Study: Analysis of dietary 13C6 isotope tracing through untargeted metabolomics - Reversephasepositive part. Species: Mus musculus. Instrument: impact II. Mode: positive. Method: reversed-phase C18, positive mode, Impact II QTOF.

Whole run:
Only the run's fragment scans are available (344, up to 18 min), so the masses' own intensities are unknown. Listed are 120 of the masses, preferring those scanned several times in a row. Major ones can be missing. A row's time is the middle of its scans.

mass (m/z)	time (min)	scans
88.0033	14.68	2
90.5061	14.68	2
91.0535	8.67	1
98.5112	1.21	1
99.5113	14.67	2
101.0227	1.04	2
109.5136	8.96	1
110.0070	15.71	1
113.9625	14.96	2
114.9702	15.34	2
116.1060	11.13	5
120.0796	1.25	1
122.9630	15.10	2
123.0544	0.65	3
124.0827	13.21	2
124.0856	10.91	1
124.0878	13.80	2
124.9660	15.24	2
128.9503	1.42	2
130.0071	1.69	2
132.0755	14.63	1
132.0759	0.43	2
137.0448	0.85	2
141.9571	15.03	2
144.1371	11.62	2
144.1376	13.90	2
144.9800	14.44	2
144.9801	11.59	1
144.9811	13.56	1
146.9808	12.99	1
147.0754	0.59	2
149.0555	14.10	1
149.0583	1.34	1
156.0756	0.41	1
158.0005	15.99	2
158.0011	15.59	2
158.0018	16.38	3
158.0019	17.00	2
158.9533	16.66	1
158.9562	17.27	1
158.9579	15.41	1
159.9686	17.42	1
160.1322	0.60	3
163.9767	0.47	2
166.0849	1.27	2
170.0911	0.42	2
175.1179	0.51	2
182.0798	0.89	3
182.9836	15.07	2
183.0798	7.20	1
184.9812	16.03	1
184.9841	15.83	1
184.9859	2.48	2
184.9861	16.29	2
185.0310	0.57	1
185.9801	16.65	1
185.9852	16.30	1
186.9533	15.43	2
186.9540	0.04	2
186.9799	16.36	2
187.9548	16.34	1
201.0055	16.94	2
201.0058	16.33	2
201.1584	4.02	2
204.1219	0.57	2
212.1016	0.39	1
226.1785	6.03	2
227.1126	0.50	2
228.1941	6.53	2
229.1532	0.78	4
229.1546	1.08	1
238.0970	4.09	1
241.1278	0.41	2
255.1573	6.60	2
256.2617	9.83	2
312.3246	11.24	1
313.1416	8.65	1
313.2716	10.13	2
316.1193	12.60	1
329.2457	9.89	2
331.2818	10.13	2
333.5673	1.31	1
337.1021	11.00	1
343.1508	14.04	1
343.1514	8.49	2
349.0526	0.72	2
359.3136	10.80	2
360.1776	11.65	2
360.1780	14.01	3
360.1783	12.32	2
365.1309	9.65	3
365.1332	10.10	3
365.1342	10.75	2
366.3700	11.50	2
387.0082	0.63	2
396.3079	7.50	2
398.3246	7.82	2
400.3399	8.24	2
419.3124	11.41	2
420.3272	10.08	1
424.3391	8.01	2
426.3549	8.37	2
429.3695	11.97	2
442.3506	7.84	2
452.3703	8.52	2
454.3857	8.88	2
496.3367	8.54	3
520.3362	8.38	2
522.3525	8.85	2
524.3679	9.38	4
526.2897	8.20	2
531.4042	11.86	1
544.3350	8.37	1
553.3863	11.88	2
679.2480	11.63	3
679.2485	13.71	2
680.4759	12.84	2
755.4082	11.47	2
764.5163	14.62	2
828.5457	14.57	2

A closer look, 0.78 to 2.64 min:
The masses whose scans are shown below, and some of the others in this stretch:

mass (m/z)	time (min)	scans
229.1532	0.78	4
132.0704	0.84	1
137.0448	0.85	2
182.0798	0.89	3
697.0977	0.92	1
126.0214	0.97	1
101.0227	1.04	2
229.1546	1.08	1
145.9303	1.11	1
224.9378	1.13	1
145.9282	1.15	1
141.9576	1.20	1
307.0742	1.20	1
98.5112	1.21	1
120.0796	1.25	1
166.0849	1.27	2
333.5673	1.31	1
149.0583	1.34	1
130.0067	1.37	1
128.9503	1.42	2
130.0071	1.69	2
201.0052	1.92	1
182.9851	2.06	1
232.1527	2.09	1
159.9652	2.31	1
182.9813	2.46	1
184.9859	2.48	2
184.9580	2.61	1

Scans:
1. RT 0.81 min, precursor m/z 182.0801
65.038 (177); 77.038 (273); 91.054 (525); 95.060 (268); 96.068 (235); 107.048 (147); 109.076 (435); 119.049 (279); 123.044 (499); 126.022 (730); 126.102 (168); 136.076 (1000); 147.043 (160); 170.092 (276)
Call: Likely formula C9H11NO3 ([M+H]+, ion C9H12NO3+).
Annotated peaks: 65.038: C5H5+ | 77.038: C6H5+ | 91.054: C7H7+ loss of C2H5NO3 | 107.048: C7H7O+ loss of C2H5NO2 | 119.049: C8H7O+ loss of CH5NO2 | 123.044: C7H7O2+ loss of C2H5NO | 136.076: C8H10NO+ loss of CH2O2 | 147.043: C9H7O2+ loss of H2O + NH3
Possible structures for C9H11NO3 [M+H]+ (probability): Tyrosine, NC(Cc1ccc(O)cc1)C(=O)O, p=0.28 | 3-Hydroxyphenylalanine, NC(Cc1cccc(O)c1)C(=O)O, p=0.05 | o-Tyrosine, NC(Cc1ccccc1O)C(=O)O, p=0.05 | something else, p=0.62

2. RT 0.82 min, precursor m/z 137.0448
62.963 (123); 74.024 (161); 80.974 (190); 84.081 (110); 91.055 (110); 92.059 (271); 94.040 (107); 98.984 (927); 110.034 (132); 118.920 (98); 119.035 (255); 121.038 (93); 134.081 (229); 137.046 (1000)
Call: Likely formula C5H4N4O ([M+H]+, ion C5H5N4O+).

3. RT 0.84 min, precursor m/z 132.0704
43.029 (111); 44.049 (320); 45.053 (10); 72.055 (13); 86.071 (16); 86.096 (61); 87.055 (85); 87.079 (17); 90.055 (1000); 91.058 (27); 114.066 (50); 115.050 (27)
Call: Unassigned.

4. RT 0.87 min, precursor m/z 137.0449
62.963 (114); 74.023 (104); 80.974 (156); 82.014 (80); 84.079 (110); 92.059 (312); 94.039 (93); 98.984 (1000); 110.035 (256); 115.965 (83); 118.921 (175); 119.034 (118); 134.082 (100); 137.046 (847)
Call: Likely formula C5H4N4O ([M+H]+, ion C5H5N4O+). Some main peaks are unassigned, so the spectrum may be mixed.

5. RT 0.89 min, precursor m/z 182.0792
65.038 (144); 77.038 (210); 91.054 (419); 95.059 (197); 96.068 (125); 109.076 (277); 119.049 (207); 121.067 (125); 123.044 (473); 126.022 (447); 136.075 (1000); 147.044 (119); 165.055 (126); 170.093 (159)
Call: Likely Tyrosine, NC(Cc1ccc(O)cc1)C(=O)O (C9H11NO3, [M+H]+). Class: Carboxylic acids and derivatives.
Annotated peaks: 65.038: C5H5+ | 77.038: C6H5+ phenyl | 91.054: C7H7+ benzyl/tropylium | 119.049: C8H7O+ loss of CH5NO2 | 123.044: C7H7O2+ loss of C2H5NO | 136.075: C8H10NO+ tyrosine immonium | 147.044: C9H7O2+ loss of H2O + NH3 | 165.055: C9H9O3+ loss of NH3
Possible structures for C9H11NO3 [M+H]+ (probability): Tyrosine, NC(Cc1ccc(O)cc1)C(=O)O, p=0.85 | something else, p=0.15

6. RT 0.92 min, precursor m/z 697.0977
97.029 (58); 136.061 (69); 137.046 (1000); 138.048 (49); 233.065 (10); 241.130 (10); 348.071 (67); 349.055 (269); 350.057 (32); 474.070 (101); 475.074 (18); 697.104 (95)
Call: Ion formula C20H27N8O16P2+; adduct and structure open. A better scan would help confirm this.
Annotated peaks: 97.029: C5H5O2+ | 136.061: C5H6N5+ | 137.046: C5H5N4O+ | 697.104: C20H27N8O16P2+ (precursor)

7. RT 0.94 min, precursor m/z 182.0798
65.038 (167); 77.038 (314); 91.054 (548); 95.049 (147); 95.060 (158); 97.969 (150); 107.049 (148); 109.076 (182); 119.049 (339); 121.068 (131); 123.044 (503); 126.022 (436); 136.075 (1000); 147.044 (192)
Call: Likely Tyrosine, NC(Cc1ccc(O)cc1)C(=O)O (C9H11NO3, [M+H]+). Class: Carboxylic acids and derivatives.
Annotated peaks: 65.038: C5H5+ | 77.038: C6H5+ phenyl | 91.054: C7H7+ benzyl/tropylium | 95.049: C6H7O+ from *c1ccc(O)cc1 | 107.049: C7H7O+ hydroxybenzyl | 119.049: C8H7O+ loss of CH5NO2 | 123.044: C7H7O2+ loss of C2H5NO | 136.075: C8H10NO+ tyrosine immonium | 147.044: C9H7O2+ loss of H2O + NH3
Possible structures for C9H11NO3 [M+H]+ (probability): Tyrosine, NC(Cc1ccc(O)cc1)C(=O)O, p=0.87 | something else, p=0.13

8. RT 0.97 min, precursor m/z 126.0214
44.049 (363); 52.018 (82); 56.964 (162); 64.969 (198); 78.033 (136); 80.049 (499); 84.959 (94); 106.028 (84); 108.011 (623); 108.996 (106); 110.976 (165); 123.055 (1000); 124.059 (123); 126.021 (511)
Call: Ion formula C2H8NO3S+; adduct and structure open. Some main peaks are unassigned, so the spectrum may be mixed.

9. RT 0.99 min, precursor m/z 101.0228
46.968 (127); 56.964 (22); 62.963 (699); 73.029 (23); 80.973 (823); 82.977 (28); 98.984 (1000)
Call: Ion formula probably C4H5O3+. Some main peaks are unassigned, so the spectrum may be mixed.

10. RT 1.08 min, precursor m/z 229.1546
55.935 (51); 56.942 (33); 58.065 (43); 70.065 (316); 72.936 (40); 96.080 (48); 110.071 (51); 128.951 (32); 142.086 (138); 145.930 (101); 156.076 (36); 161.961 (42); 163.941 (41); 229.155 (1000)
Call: Tentatively Tmap, CC(C(=O)N1CCCC1C(=O)[O-])[N+](C)(C)C (C11H21N2O3, [M]+). Class: Carboxylic acids and derivatives. A better scan would help confirm this.
Annotated peaks: 58.065: C3H8N+ | 70.065: C4H8N+ | 96.080: C6H10N+ | 142.086: C7H12NO2+ loss of C4H9NO | 229.155: C11H21N2O3+ (precursor)
Possible structures for C11H20N2O3 [M]+ (probability): Tmap, CC(C(=O)N1CCCC1C(=O)[O-])[N+](C)(C)C, p=0.65 | something else, p=0.35

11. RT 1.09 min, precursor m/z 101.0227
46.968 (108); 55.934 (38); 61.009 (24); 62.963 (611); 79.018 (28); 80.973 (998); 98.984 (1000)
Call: Ion formula probably C4H5O3+. Some main peaks are unassigned, so the spectrum may be mixed.

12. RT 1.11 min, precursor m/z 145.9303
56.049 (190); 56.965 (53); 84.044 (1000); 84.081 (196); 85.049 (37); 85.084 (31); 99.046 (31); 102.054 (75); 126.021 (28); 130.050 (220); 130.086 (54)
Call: Unknown.

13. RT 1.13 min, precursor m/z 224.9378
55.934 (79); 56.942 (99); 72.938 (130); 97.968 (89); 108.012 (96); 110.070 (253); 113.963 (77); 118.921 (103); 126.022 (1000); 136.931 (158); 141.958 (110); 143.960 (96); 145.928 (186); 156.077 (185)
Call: Likely inorganic or metal-containing ion.

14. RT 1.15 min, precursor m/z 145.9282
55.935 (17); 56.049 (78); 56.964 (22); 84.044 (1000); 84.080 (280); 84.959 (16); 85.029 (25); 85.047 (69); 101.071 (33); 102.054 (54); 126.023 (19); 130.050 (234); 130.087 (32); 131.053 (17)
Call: Unassigned.

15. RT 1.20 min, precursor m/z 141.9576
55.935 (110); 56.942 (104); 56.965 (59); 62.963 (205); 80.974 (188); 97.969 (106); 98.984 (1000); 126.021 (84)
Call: Likely inorganic or metal-containing ion.

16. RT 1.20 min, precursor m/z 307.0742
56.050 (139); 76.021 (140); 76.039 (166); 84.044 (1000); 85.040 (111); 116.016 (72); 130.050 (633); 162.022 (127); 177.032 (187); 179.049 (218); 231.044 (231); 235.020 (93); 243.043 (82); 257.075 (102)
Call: Unassigned.

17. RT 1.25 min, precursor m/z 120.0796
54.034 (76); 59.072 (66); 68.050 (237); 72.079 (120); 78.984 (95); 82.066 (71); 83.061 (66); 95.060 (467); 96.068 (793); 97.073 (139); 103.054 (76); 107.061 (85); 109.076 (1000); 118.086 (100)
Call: Ion formula C8H10N+; adduct and structure open. May be an in-source fragment. Some main peaks are unassigned, so the spectrum may be mixed.

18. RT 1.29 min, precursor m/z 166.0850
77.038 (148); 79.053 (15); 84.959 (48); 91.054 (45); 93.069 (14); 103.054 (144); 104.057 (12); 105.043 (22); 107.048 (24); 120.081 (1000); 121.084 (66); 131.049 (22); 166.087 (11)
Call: [M+H]+ of C9H11NO2: Phenylalanine, NC(Cc1ccccc1)C(=O)O. Class: Carboxylic acids and derivatives.
Annotated peaks: 77.038: C6H5+ phenyl | 91.054: C7H7+ benzyl/tropylium | 103.054: C8H7+ loss of CH5NO2 | 120.081: C8H10N+ phenylalanine immonium | 166.087: C9H12NO2+ (precursor)
Possible structures for C9H11NO2 [M+H]+ (probability): Phenylalanine, NC(Cc1ccccc1)C(=O)O, p=0.94 | something else, p=0.06

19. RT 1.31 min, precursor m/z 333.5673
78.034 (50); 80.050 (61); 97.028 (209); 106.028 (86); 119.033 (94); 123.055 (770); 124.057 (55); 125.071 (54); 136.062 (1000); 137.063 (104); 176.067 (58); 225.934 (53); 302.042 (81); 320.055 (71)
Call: Unknown.

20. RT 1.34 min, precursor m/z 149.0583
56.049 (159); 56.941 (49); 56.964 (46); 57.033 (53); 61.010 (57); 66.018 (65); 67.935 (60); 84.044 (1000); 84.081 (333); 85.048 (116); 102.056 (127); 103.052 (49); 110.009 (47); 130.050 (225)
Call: Unassigned.

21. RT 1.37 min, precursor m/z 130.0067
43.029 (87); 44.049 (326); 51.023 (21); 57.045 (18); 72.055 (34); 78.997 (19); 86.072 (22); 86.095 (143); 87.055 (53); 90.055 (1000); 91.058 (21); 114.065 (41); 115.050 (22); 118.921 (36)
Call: Unknown.

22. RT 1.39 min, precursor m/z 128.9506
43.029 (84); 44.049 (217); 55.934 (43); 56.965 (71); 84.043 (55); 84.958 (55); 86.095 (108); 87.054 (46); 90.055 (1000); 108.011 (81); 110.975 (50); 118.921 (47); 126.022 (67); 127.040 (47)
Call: Unknown.

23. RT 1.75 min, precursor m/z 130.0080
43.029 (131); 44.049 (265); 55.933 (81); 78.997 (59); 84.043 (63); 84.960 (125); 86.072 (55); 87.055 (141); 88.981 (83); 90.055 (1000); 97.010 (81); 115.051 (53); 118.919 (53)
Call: Unknown.

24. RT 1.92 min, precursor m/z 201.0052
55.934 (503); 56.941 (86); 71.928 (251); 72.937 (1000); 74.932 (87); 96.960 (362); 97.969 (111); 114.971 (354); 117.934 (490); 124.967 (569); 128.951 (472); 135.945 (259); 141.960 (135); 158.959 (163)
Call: Likely inorganic or metal-containing ion.

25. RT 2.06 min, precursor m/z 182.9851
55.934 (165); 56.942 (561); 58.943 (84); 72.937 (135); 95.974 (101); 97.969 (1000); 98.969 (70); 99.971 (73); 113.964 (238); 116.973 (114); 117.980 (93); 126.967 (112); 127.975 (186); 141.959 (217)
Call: Likely inorganic or metal-containing ion.

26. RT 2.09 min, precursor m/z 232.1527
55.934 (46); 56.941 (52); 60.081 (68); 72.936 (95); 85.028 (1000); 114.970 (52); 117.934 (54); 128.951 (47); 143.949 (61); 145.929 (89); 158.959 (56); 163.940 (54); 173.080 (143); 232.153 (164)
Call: CAR 4:0, C11H21NO4, [M+H]+; acylcarnitine by its class-specific fragments. Branching and the place of the chain on the backbone are not determined.
Annotated peaks: 60.081: C3H10N+ | 85.028: C4H5O2+ | 173.080: C8H13O4+ loss of C3H9N | 232.153: C11H22NO4+ (precursor)

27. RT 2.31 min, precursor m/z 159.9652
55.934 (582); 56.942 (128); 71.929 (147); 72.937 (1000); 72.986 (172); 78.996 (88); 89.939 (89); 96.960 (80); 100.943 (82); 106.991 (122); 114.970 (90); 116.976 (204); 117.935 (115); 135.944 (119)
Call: Likely inorganic or metal-containing ion.

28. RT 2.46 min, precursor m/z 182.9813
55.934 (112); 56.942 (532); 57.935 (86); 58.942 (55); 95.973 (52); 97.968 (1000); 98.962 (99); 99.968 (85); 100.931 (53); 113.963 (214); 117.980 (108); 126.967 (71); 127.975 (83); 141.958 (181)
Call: Likely inorganic or metal-containing ion.

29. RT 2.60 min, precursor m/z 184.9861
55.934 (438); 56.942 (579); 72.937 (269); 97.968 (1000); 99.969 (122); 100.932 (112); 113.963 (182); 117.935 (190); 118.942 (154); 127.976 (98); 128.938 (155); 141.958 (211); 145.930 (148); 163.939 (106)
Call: Likely inorganic or metal-containing ion.

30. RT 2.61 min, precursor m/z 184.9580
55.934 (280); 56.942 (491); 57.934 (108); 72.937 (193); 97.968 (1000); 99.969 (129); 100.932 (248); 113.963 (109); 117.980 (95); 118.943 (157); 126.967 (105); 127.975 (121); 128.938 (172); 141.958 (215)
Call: Likely inorganic or metal-containing ion.

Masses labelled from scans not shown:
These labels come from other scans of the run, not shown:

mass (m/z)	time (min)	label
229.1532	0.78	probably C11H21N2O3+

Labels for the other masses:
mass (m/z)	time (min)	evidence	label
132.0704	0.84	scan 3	not assigned
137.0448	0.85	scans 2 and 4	probably C5H4N4O [M+H]+
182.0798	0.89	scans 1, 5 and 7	likely Tyrosine, C9H11NO3 [M+H]+
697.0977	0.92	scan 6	probably C20H27N8O16P2+
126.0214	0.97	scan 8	probably C2H8NO3S+ (the spectrum may be mixed)
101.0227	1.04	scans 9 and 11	tentatively C4H5O3+ (the spectrum may be mixed)
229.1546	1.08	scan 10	tentatively Tmap, C11H21N2O3 [M]+
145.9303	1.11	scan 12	not assigned
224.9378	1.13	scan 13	probably an inorganic or metal-containing ion
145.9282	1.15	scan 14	not assigned
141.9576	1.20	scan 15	probably an inorganic or metal-containing ion
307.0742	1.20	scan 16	not assigned
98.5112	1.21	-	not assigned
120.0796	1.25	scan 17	probably C8H10N+ (the spectrum may be mixed)
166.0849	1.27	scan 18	Phenylalanine, C9H11NO2 [M+H]+
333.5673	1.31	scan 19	not assigned
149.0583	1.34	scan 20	not assigned
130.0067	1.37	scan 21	not assigned
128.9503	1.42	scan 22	not assigned
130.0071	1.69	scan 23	not assigned
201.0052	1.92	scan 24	probably an inorganic or metal-containing ion
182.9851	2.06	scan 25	probably an inorganic or metal-containing ion
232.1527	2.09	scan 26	CAR 4:0, C11H21NO4 [M+H]+
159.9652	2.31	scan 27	probably an inorganic or metal-containing ion
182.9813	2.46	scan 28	probably an inorganic or metal-containing ion
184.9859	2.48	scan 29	probably an inorganic or metal-containing ion
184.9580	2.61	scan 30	probably an inorganic or metal-containing ion